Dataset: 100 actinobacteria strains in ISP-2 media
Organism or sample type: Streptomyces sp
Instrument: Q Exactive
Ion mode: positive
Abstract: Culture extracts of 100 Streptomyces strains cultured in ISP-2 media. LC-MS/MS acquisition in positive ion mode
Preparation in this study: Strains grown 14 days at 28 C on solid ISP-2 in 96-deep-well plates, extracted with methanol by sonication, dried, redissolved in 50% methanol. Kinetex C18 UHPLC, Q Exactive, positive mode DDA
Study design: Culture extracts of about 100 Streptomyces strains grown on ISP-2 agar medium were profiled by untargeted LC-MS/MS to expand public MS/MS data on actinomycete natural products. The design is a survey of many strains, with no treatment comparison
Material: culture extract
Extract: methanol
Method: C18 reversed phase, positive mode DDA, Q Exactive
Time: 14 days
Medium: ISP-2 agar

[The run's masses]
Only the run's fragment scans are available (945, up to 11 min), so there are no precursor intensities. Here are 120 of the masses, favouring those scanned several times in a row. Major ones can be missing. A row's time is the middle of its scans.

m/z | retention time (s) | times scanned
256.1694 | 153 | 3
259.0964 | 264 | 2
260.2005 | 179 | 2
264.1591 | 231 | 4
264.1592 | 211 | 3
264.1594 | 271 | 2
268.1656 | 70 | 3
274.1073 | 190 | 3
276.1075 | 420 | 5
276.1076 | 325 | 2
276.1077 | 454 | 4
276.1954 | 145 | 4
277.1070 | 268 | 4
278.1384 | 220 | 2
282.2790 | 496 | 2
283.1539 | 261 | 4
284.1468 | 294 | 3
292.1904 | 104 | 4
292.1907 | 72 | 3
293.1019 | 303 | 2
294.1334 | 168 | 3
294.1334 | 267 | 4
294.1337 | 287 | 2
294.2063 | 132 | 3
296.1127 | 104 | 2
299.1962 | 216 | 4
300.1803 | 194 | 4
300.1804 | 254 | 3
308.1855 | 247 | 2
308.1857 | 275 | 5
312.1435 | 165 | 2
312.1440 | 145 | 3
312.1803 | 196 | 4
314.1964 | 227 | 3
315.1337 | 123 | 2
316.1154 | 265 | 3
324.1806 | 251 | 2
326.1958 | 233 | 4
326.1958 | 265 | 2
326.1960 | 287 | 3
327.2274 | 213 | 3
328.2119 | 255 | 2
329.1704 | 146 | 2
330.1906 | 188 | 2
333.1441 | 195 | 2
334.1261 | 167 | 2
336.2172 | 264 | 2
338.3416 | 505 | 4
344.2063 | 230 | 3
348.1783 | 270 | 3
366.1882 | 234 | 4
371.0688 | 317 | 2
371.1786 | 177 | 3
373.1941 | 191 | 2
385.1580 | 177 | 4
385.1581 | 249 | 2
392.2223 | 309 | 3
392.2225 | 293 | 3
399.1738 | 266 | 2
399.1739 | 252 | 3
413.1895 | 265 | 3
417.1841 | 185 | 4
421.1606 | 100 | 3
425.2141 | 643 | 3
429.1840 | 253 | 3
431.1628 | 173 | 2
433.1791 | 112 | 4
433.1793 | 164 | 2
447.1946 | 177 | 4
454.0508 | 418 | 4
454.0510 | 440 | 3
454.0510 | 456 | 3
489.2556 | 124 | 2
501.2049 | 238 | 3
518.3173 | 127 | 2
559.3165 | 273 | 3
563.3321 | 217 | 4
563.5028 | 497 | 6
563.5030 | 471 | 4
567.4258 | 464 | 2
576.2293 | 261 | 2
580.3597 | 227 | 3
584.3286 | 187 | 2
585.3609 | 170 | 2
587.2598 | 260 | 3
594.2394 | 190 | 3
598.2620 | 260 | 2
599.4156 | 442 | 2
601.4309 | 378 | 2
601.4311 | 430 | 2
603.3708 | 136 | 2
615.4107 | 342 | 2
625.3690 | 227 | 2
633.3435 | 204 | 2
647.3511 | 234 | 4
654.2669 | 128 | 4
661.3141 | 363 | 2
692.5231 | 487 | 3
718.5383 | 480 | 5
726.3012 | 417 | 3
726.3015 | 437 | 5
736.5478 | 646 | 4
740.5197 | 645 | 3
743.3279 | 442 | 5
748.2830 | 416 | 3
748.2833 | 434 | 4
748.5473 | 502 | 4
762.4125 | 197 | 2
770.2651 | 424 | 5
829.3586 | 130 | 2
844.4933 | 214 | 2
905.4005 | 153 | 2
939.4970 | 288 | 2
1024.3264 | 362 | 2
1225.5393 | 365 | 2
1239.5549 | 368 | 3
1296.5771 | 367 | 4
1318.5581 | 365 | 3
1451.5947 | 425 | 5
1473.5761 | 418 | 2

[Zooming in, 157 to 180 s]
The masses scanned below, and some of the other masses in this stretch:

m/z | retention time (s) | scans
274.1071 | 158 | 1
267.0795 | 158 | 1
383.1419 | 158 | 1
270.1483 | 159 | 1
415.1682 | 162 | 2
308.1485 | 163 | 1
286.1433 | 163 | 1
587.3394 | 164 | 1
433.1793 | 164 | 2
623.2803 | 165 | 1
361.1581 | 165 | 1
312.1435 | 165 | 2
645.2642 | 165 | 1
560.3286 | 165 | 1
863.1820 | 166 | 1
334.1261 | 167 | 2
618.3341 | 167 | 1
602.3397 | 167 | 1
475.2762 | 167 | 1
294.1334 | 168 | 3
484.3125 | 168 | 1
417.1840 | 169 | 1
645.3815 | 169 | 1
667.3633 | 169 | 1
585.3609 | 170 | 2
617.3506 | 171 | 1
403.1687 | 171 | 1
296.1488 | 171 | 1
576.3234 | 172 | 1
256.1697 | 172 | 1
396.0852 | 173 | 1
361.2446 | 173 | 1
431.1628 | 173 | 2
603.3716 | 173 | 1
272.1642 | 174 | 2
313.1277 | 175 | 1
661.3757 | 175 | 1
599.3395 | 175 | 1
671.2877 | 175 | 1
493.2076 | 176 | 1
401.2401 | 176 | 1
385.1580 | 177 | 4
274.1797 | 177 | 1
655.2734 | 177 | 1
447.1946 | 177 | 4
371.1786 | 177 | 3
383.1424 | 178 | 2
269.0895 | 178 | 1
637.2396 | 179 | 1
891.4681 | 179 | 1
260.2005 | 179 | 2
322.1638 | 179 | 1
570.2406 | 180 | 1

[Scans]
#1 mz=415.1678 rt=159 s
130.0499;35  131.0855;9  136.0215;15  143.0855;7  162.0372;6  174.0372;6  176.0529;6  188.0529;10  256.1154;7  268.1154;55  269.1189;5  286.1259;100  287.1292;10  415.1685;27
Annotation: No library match. Ranked ion formulas (unconfirmed): C22H27N2O4S+, score 0.63. If right, neutral C22H26N2O4S, [M+H]+. If C22H27N2O4S+: assigned product ions: 286.1259 C17H20NOS+, 268.1154 C17H18NS+, 256.1154 C16H18NS+, 188.0529 C11H10NS+, 176.0529 C10H10NS+, 174.0372 C10H8NS+, 162.0372 C9H8NS+, 143.0855 C11H11+, 136.0215 C7H6NS+, 131.0855 C10H11+, 130.0499 C5H8NO3+. Losses from the precursor: C5H7NO3 to 286.1259.

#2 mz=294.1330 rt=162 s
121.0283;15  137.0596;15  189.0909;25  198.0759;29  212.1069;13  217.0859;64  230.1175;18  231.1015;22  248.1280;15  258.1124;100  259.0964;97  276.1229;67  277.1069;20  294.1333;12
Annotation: Ion formula C15H20NO5+; adduct and structure open.
Peak assignments: m/z 121.0283 C7H5O2+; m/z 137.0596 C8H9O2+; m/z 189.0909 C12H13O2+; m/z 198.0759 C9H12NO4+; m/z 212.1069 C14H14NO+; m/z 217.0859 C13H13O3+; m/z 230.1175 C14H16NO2+; m/z 231.1015 C14H15O3+; m/z 248.1280 C14H18NO3+; m/z 258.1124 C15H16NO3+; m/z 259.0964 C15H15O4+; m/z 276.1229 C15H18NO4+; m/z 277.1069 C15H17O5+; m/z 294.1333 C15H20NO5+ precursor

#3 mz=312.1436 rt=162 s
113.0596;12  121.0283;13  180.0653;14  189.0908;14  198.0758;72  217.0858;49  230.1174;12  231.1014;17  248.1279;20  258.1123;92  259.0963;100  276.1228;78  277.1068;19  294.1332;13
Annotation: Ion formula C15H22NO6+; adduct and structure open.
Peak assignments: m/z 113.0596 C6H9O2+; m/z 121.0283 C7H5O2+; m/z 180.0653 C9H10NO3+; m/z 189.0908 C12H13O2+; m/z 198.0758 C9H12NO4+; m/z 217.0858 C13H13O3+; m/z 230.1174 C14H16NO2+; m/z 231.1014 C14H15O3+; m/z 248.1279 C14H18NO3+; m/z 258.1123 C15H16NO3+; m/z 259.0963 C15H15O4+; m/z 276.1228 C15H18NO4+; m/z 277.1068 C15H17O5+; m/z 294.1332 C15H20NO5+

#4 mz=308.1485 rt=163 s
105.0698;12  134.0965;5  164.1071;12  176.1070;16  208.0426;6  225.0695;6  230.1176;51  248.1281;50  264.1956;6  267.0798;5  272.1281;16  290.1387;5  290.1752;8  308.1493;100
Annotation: Ion formula C16H22NO5+; adduct and structure open.
Peak assignments: m/z 105.0698 C8H9+; m/z 134.0965 C9H12N+; m/z 164.1071 C10H14NO+; m/z 176.1070 C11H14NO+; m/z 230.1176 C14H16NO2+; m/z 248.1281 C14H18NO3+; m/z 272.1281 C16H18NO3+; m/z 290.1387 C16H20NO4+; m/z 308.1493 C16H22NO5+ precursor

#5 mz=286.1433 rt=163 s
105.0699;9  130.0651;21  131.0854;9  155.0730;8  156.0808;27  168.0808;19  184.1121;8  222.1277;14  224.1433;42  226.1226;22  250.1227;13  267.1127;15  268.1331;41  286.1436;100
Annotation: C17H20NO3+; most likely C17H19NO3 as [M+H]+. No structure assigned.
Possible structures for C17H19NO3 [M+H]+ (probability): 11% O=C(O)CC(O)C=CC=CC=CC=CCc1cccnc1 (in silico); 89% none of these
Peak assignments: m/z 105.0699 C8H9+; m/z 130.0651 C9H8N+; m/z 131.0854 C10H11+; m/z 155.0730 C11H9N+•; m/z 156.0808 C11H10N+; m/z 168.0808 C12H10N+; m/z 184.1121 C13H14N+; m/z 222.1277 C16H16N+; m/z 224.1433 C16H18N+; m/z 226.1226 C15H16NO+; m/z 250.1227 C17H16NO+; m/z 268.1331 C17H18NO2+; m/z 286.1436 C17H20NO3+ precursor

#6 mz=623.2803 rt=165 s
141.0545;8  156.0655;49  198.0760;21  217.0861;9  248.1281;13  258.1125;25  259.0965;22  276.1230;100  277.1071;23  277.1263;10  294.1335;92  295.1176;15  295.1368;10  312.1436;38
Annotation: Ion formula probably C30H43N2O12+. This ion alone may not settle the call.
Peak assignments: m/z 141.0545 C7H9O3+; m/z 156.0655 C7H10NO3+; m/z 198.0760 C9H12NO4+; m/z 217.0861 C13H13O3+; m/z 248.1281 C14H18NO3+; m/z 258.1125 C15H16NO3+; m/z 259.0965 C15H15O4+; m/z 276.1230 C15H18NO4+; m/z 277.1071 C15H17O5+; m/z 294.1335 C15H20NO5+; m/z 295.1176 C15H19O6+; m/z 312.1436 C15H22NO6+

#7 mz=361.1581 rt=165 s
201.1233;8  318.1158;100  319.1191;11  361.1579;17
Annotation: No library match. Ranked ion formulas (unconfirmed): C19H25N2O3S+, score 0.42.

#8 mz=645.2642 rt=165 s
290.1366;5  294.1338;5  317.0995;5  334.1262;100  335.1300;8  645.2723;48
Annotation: C30H42N2NaO12+; most likely C15H21NO6 as [2M+Na]+. No structure assigned. This ion alone may not settle the call.
Peak assignments: m/z 290.1366 C14H21NNaO4+; m/z 294.1338 C15H20NO5+; m/z 334.1262 C15H21NNaO6+

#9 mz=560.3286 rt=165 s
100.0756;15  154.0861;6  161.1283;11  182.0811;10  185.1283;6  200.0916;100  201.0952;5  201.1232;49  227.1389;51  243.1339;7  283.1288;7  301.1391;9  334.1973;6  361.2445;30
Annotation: C25H46N5O9+; most likely C25H45N5O9 as [M+H]+. No structure assigned.
Possible structures for C25H45N5O9 [M+H]+ (probability): 5% CC(=O)NCCCCCN(O)C(=O)CCC(=O)NCCCCCN(O)C(=O)CCC(=O)NC(C(=O)O)C(C)C (in silico); 5% CC(=O)NCCCCCN(O)C(=O)CCC(=O)NCCCCCN(O)C(=O)CCC(=O)NCCCCC(=O)O (in silico); 4% CC(=O)N(O)CCCCCNC(=O)CCC(=O)N(O)CCCCCNC(=O)CCC(=O)N(O)CCCCC=O (in silico); 86% none of these
Peak assignments: m/z 100.0756 C5H10NO+; m/z 154.0861 C8H12NO2+; m/z 161.1283 C7H17N2O2+; m/z 182.0811 C9H12NO3+; m/z 185.1283 C9H17N2O2+; m/z 200.0916 C9H14NO4+; m/z 201.1232 C9H17N2O3+; m/z 227.1389 C11H19N2O3+; m/z 243.1339 C11H19N2O4+; m/z 283.1288 C13H19N2O5+; m/z 301.1391 C13H21N2O6+; m/z 334.1973 C14H28N3O6+; m/z 361.2445 C16H33N4O5+

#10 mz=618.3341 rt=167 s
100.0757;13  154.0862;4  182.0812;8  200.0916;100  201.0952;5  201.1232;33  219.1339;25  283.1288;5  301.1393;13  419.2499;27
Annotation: C27H48N5O11+; most likely C27H47N5O11 as [M+H]+. No structure assigned. Likely class: Fatty Acyls.
Peak assignments: m/z 100.0757 C5H10NO+; m/z 154.0862 C8H12NO2+; m/z 182.0812 C9H12NO3+; m/z 200.0916 C9H14NO4+; m/z 201.1232 C9H17N2O3+; m/z 219.1339 C9H19N2O4+; m/z 283.1288 C13H19N2O5+; m/z 301.1393 C13H21N2O6+; m/z 419.2499 C18H35N4O7+

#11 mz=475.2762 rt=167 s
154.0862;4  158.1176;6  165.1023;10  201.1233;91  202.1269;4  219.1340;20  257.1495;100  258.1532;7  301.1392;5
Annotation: C21H39N4O8+; most likely C21H38N4O8 as [M+H]+. No structure assigned. Likely class: Fatty Acyls.
Possible structures for C21H38N4O8 [M+H]+ (probability): 13% CCC(=O)N(O)CCCCCNC(=O)CCC(=O)N(O)CCCCCNC(=O)CCC(=O)O (in silico); 3% CCC(=O)NCCCCCN(O)C(=O)CCC(=O)NCCCCCN(O)C(=O)CCC(=O)O (in silico); 84% none of these
Peak assignments: m/z 154.0862 C8H12NO2+; m/z 158.1176 C8H16NO2+; m/z 165.1023 C9H13N2O+; m/z 201.1233 C9H17N2O3+; m/z 219.1340 C9H19N2O4+; m/z 257.1495 C12H21N2O4+; m/z 301.1392 C13H21N2O6+

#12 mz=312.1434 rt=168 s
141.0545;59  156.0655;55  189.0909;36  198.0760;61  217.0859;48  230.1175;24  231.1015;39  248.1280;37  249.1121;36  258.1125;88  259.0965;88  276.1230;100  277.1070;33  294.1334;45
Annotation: Comes out with scan 8, and together they fit one molecule, C15H21NO6, as [2M+Na]+ there and [M+H]+ here. That would make the ion C15H22NO6+.
Peak assignments: m/z 141.0545 C7H9O3+; m/z 156.0655 C7H10NO3+; m/z 189.0909 C12H13O2+; m/z 198.0760 C9H12NO4+; m/z 217.0859 C13H13O3+; m/z 230.1175 C14H16NO2+; m/z 231.1015 C14H15O3+; m/z 248.1280 C14H18NO3+; m/z 249.1121 C14H17O4+; m/z 258.1125 C15H16NO3+; m/z 259.0965 C15H15O4+; m/z 276.1230 C15H18NO4+; m/z 277.1070 C15H17O5+; m/z 294.1334 C15H20NO5+

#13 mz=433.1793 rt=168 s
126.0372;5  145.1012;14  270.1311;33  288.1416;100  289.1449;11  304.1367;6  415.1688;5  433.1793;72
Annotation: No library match. Ranked ion formulas (unconfirmed): C22H29N2O5S+, score 0.65. If right, neutral C22H28N2O5S, [M+H]+. If C22H29N2O5S+: assigned product ions: 415.1688 C22H27N2O4S+, 304.1367 C17H22NO2S+, 288.1416 C17H22NOS+, 270.1311 C17H20NS+, 145.1012 C11H13+, 126.0372 C6H8NS+.

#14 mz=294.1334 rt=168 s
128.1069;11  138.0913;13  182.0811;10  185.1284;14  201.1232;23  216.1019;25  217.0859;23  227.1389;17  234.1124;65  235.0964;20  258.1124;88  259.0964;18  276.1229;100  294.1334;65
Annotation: Elutes with scan 8, and the two masses fit one molecule, C15H21NO6, as [2M+Na]+ there and [M+H-H2O]+ here. The ion is then C15H20NO5+.
Peak assignments: m/z 128.1069 C7H14NO+; m/z 138.0913 C8H12NO+; m/z 182.0811 C9H12NO3+; m/z 216.1019 C13H14NO2+; m/z 217.0859 C13H13O3+; m/z 234.1124 C13H16NO3+; m/z 235.0964 C13H15O4+; m/z 258.1124 C15H16NO3+; m/z 259.0964 C15H15O4+; m/z 276.1229 C15H18NO4+; m/z 294.1334 C15H20NO5+ precursor

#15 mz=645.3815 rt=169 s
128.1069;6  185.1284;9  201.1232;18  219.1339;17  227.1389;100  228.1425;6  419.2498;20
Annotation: C29H53N6O10+; most likely C29H52N6O10 as [M+H]+. No structure assigned. Likely class: Fatty Acyls.
Possible structures for C29H52N6O10 [M+H]+ (probability): 22% CC(=O)NCCCCCNC(=O)CCC(=O)N(O)CCCCCNC(=O)CCC(=O)N(O)CCCCCNC(=O)CCC(=O)O (in silico); 5% CC(=O)N(O)CCCCCNC(=O)CCC(=O)N(O)CCCCCNC(=O)CCC(=O)N(O)CCCCCNC(=O)CCC=O; 73% none of these
Peak assignments: m/z 128.1069 C7H14NO+; m/z 185.1284 C9H17N2O2+; m/z 201.1232 C9H17N2O3+; m/z 219.1339 C9H19N2O4+; m/z 227.1389 C11H19N2O3+; m/z 419.2498 C18H35N4O7+

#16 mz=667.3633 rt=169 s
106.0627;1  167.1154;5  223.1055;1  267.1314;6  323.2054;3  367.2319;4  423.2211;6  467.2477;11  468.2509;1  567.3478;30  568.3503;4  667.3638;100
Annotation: Elutes with scan 15, and the two masses fit one molecule, C29H52N6O10, as [M+H]+ there and [M+Na]+ here. The ion is then C29H52N6NaO10+.
Peak assignments: m/z 106.0627 C5H9NNa+; m/z 167.1154 C7H16N2NaO+; m/z 223.1055 C9H16N2NaO3+; m/z 667.3638 C29H52N6NaO10+ precursor

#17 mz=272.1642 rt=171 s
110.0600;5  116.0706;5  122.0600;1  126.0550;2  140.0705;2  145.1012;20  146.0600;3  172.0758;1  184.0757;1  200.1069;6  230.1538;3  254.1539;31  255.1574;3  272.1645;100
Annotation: Ion formula C17H22NO2+; adduct and structure open.
Peak assignments: m/z 110.0600 C6H8NO+; m/z 116.0706 C5H10NO2+; m/z 122.0600 C7H8NO+; m/z 126.0550 C6H8NO2+; m/z 140.0705 C7H10NO2+; m/z 145.1012 C11H13+; m/z 146.0600 C9H8NO+; m/z 172.0758 C11H10NO+; m/z 184.0757 C12H10NO+; m/z 200.1069 C13H14NO+; m/z 230.1538 C15H20NO+; m/z 254.1539 C17H20NO+; m/z 272.1645 C17H22NO2+ precursor

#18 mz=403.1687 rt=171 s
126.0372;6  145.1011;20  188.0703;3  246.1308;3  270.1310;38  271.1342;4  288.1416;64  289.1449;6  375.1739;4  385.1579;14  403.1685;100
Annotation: Ion C21H27N2O4S+; neutral C21H26N2O4S, RDBE 10; structure open.
Peak assignments: m/z 126.0372 C6H8NS+; m/z 145.1011 C11H13+; m/z 188.0703 C11H10NO2+; m/z 246.1308 C15H20NS+; m/z 270.1310 C17H20NS+; m/z 288.1416 C17H22NOS+; m/z 375.1739 C20H27N2O3S+; m/z 385.1579 C21H25N2O3S+; m/z 403.1685 C21H27N2O4S+ precursor

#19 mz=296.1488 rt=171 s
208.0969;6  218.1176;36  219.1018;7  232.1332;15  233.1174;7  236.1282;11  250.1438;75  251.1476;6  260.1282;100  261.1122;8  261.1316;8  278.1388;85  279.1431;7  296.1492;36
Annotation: C15H22NO5+; most likely C15H21NO5 as [M+H]+. No structure assigned.
Possible structures for C15H21NO5 [M+H]+ (probability): 26% CC(=O)CC(C)CC(=CCC1CC(=O)NC(=O)C1)C(=O)O; 9% Streptoglutarimide A, CC1CC(C)(CO)OC1=CC(=O)CC1CC(=O)N=C(O)C1; 9% Streptoglutarimide D, CC(CO)CC1(C)OC(CC2CC(=O)NC(=O)C2)=CC1=O; 6% Streptoglutarimide G, CC(CO)C1OC(CC2CC(=O)N=C(O)C2)=CC(=O)C1C; 50% none of these
Peak assignments: m/z 208.0969 C11H14NO3+; m/z 218.1176 C13H16NO2+; m/z 219.1018 C13H15O3+; m/z 232.1332 C14H18NO2+; m/z 233.1174 C14H17O3+; m/z 236.1282 C13H18NO3+; m/z 250.1438 C14H20NO3+; m/z 260.1282 C15H18NO3+; m/z 261.1122 C15H17O4+; m/z 278.1388 C15H20NO4+; m/z 296.1492 C15H22NO5+ precursor

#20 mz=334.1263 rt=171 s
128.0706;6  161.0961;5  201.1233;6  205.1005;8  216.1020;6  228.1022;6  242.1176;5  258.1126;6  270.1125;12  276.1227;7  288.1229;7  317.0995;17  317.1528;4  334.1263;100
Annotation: Elutes with scan 8, and the two masses fit one molecule, C15H21NO6, as [2M+Na]+ there and [M+Na]+ here. That would make the ion C15H21NNaO6+.
Peak assignments: m/z 128.0706 C6H10NO2+; m/z 161.0961 C11H13O+; m/z 216.1020 C13H14NO2+; m/z 228.1022 C14H14NO2+; m/z 242.1176 C15H16NO2+; m/z 258.1126 C15H16NO3+; m/z 276.1227 C15H18NO4+; m/z 317.0995 C15H18NaO6+; m/z 334.1263 C15H21NNaO6+ precursor

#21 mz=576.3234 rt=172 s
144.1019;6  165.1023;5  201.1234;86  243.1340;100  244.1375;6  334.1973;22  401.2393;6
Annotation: Putatively MFO-1 (C25H45N5O10, [M+H]+): CC(=O)N(O)CCCCCN=C(O)CCC(=O)N(O)CCCCCN=C(O)CCC(=O)N(O)CCCCC(=O)O A positional isomer or stereoisomer could give the same spectrum.
Peak assignments: m/z 144.1019 C7H14NO2+ (*CCCCCN(O)C(C)=O); m/z 165.1023 C9H13N2O+; m/z 201.1234 C9H17N2O3+ (*CC(O)=NCCCCCN(O)C(C)=O); m/z 243.1340 C11H19N2O4+ (*C(=O)CCC(O)=NCCCCCN(O)C(C)=O); m/z 334.1973 C14H28N3O6+ (*N(O)CCCCCN=C(O)CCC(=O)N(O)CCCCC(=O)O)

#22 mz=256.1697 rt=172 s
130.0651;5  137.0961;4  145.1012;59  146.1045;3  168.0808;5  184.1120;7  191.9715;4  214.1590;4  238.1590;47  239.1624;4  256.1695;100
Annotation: Ion formula C17H22NO+; adduct and structure open.
Peak assignments: m/z 130.0651 C9H8N+; m/z 137.0961 C9H13O+; m/z 145.1012 C11H13+; m/z 168.0808 C12H10N+; m/z 184.1120 C13H14N+; m/z 214.1590 C15H20N+; m/z 238.1590 C17H20N+; m/z 256.1695 C17H22NO+ precursor

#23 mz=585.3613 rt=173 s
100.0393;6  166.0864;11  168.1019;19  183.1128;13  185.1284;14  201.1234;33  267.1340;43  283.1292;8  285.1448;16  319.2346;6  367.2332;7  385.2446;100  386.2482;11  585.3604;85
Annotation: [M+H]+ of dehydroxynocardamine (C27H48N6O8); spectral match. C1CCCCN(O)C(=O)CCC(=O)NCCCCCNC(=O)CCC(=O)NCCCCCN(O)C(=O)CCC(=O)N1.
Peak assignments: m/z 100.0393 C4H6NO2+; m/z 166.0864 C9H12NO2+; m/z 168.1019 C9H14NO2+; m/z 183.1128 C9H15N2O2+; m/z 185.1284 C9H17N2O2+; m/z 201.1234 C9H17N2O3+; m/z 319.2346 C14H31N4O4+; m/z 385.2446 C18H33N4O5+; m/z 585.3604 C27H49N6O8+ precursor

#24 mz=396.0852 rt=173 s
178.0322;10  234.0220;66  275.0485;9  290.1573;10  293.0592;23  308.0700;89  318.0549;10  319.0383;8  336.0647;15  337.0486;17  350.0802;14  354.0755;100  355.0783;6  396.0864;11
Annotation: Reads as iron adduct ion (FeC17H24O7+).

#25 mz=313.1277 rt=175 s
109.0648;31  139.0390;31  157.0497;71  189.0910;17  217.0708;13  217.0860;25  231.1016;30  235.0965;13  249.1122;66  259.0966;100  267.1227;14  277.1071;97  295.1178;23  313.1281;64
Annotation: C15H21O7+; most likely C15H20O7 as [M+H]+. No structure assigned.
Peak assignments: m/z 109.0648 C7H9O+; m/z 139.0390 C7H7O3+; m/z 157.0497 C7H9O4+; m/z 189.0910 C12H13O2+; m/z 217.0708 C9H13O6+; m/z 217.0860 C13H13O3+; m/z 231.1016 C14H15O3+; m/z 235.0965 C13H15O4+; m/z 249.1122 C14H17O4+; m/z 259.0966 C15H15O4+; m/z 267.1227 C14H19O5+; m/z 277.1071 C15H17O5+; m/z 295.1178 C15H19O6+; m/z 313.1281 C15H21O7+ precursor

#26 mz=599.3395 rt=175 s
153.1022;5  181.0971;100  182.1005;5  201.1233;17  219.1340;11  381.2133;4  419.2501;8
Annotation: Ion formula probably C27H47N6O9+. This ion alone may not settle the call.
Peak assignments: m/z 153.1022 C8H13N2O+; m/z 181.0971 C9H13N2O2+; m/z 201.1233 C9H17N2O3+; m/z 219.1340 C9H19N2O4+; m/z 419.2501 C18H35N4O7+

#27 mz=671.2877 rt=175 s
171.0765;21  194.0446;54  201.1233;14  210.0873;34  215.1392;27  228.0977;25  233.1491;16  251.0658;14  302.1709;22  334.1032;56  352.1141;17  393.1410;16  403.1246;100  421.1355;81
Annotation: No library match. Formula: undetermined. Low-mass fragments fit 171.0765 C7H11N2O3+.

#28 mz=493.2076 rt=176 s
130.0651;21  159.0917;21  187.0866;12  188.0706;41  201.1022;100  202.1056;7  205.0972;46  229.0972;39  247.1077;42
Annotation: Ion formula C26H29N4O6+; adduct and structure open. Likely class: Carboxylic acids and derivatives.
Peak assignments: m/z 130.0651 C9H8N+; m/z 159.0917 C10H11N2+; m/z 187.0866 C11H11N2O+; m/z 188.0706 C11H10NO2+; m/z 201.1022 C12H13N2O+; m/z 205.0972 C11H13N2O2+; m/z 229.0972 C13H13N2O2+; m/z 247.1077 C13H15N2O3+

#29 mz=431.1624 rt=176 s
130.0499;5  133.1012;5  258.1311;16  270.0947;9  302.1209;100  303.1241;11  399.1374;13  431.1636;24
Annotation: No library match. Ranked ion formulas (unconfirmed): C22H27N2O5S+, score 0.21. Losses from the precursor: CH4O to 399.1374, C5H7NO3 to 302.1209. Low-mass fragments fit 133.1012 C10H13+.

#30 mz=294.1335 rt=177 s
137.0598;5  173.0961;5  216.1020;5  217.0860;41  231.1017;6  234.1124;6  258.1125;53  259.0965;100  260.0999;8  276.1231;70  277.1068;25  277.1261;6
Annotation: This mass peaks at the same time as that of scan 8, and together they fit one molecule, C15H21NO6, as [2M+Na]+ there and [M+H-H2O]+ here. So this ion is probably C15H20NO5+.
Peak assignments: m/z 137.0598 C8H9O2+; m/z 173.0961 C12H13O+; m/z 216.1020 C13H14NO2+; m/z 217.0860 C13H13O3+; m/z 231.1017 C14H15O3+; m/z 234.1124 C13H16NO3+; m/z 258.1125 C15H16NO3+; m/z 259.0965 C15H15O4+; m/z 276.1231 C15H18NO4+; m/z 277.1068 C15H17O5+

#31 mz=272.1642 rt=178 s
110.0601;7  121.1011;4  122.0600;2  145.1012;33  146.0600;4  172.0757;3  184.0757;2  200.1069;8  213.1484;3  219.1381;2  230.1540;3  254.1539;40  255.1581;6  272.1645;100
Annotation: Ion formula C17H22NO2+; adduct and structure open.
Peak assignments: m/z 110.0601 C6H8NO+; m/z 121.1011 C9H13+; m/z 122.0600 C7H8NO+; m/z 145.1012 C11H13+; m/z 146.0600 C9H8NO+; m/z 172.0757 C11H10NO+; m/z 184.0757 C12H10NO+; m/z 200.1069 C13H14NO+; m/z 219.1381 C14H19O2+; m/z 230.1540 C15H20NO+; m/z 254.1539 C17H20NO+; m/z 272.1645 C17H22NO2+ precursor

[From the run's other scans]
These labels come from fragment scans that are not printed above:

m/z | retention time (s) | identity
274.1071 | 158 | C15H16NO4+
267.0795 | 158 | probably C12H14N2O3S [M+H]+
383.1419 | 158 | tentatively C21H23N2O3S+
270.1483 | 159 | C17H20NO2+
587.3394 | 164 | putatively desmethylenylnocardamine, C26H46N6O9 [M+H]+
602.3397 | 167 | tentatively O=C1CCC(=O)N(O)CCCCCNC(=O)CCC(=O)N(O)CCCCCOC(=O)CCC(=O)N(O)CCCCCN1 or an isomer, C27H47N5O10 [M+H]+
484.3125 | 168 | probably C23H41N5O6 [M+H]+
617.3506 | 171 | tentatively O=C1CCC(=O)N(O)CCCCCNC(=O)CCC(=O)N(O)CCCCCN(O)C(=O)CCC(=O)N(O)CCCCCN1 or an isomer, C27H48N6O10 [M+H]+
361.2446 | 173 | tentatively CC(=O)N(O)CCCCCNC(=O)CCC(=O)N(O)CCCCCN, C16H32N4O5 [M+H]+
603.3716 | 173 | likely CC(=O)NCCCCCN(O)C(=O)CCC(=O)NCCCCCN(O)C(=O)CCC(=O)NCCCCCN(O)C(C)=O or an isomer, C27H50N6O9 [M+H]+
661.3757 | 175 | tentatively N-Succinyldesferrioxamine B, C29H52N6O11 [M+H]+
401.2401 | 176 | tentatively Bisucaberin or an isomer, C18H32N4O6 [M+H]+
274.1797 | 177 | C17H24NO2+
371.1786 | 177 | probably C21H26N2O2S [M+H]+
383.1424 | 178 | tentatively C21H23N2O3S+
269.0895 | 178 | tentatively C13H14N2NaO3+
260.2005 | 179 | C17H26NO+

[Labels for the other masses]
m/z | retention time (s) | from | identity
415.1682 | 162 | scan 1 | unknown
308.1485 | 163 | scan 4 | C16H22NO5+
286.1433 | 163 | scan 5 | probably C17H19NO3 [M+H]+
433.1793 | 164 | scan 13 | unknown
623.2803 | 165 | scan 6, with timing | probably [2M+H]+ of the molecule that gives 645.2642 (C15H21NO6)
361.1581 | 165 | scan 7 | unknown
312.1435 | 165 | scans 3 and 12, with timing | probably [M+H]+ of the molecule that gives 645.2642 (C15H21NO6)
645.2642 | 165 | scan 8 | probably C15H21NO6 [2M+Na]+
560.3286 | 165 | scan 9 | probably C25H45N5O9 [M+H]+
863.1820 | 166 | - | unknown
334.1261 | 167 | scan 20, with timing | probably [M+Na]+ of the molecule that gives 645.2642 (C15H21NO6)
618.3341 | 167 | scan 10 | probably C27H47N5O11 [M+H]+
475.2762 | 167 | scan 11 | probably C21H38N4O8 [M+H]+
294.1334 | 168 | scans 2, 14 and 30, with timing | probably [M+H-H2O]+ of the molecule that gives 645.2642 (C15H21NO6)
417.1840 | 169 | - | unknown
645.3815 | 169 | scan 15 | probably C29H52N6O10 [M+H]+
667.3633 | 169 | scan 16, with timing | probably [M+Na]+ of the molecule that gives 645.3815 (C29H52N6O10)
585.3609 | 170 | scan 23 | putatively dehydroxynocardamine, C27H48N6O8 [M+H]+
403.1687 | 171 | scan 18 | C21H27N2O4S+
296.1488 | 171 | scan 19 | probably C15H21NO5 [M+H]+
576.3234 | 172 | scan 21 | putatively MFO-1, C25H45N5O10 [M+H]+
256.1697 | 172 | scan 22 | C17H22NO+
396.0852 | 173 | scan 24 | probably an iron adduct ion
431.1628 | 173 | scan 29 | unknown
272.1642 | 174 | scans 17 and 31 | C17H22NO2+
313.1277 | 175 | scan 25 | probably C15H20O7 [M+H]+
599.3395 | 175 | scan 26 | tentatively C27H47N6O9+
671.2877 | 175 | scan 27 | unknown
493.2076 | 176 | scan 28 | C26H29N4O6+
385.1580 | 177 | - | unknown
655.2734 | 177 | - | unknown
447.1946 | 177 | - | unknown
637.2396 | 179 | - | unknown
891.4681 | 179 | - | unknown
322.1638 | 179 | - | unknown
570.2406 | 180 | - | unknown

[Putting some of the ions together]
- At 165 s, 5 masses probably come from one molecule, C15H21NO6: 645.2642 [2M+Na]+, 312.1435 [M+H]+, 334.1261 [M+Na]+, 294.1334 [M+H-H2O]+ and 623.2803 [2M+H]+.
- At 169 s, 2 masses probably come from one molecule, C29H52N6O10: 645.3815 [M+H]+ and 667.3633 [M+Na]+.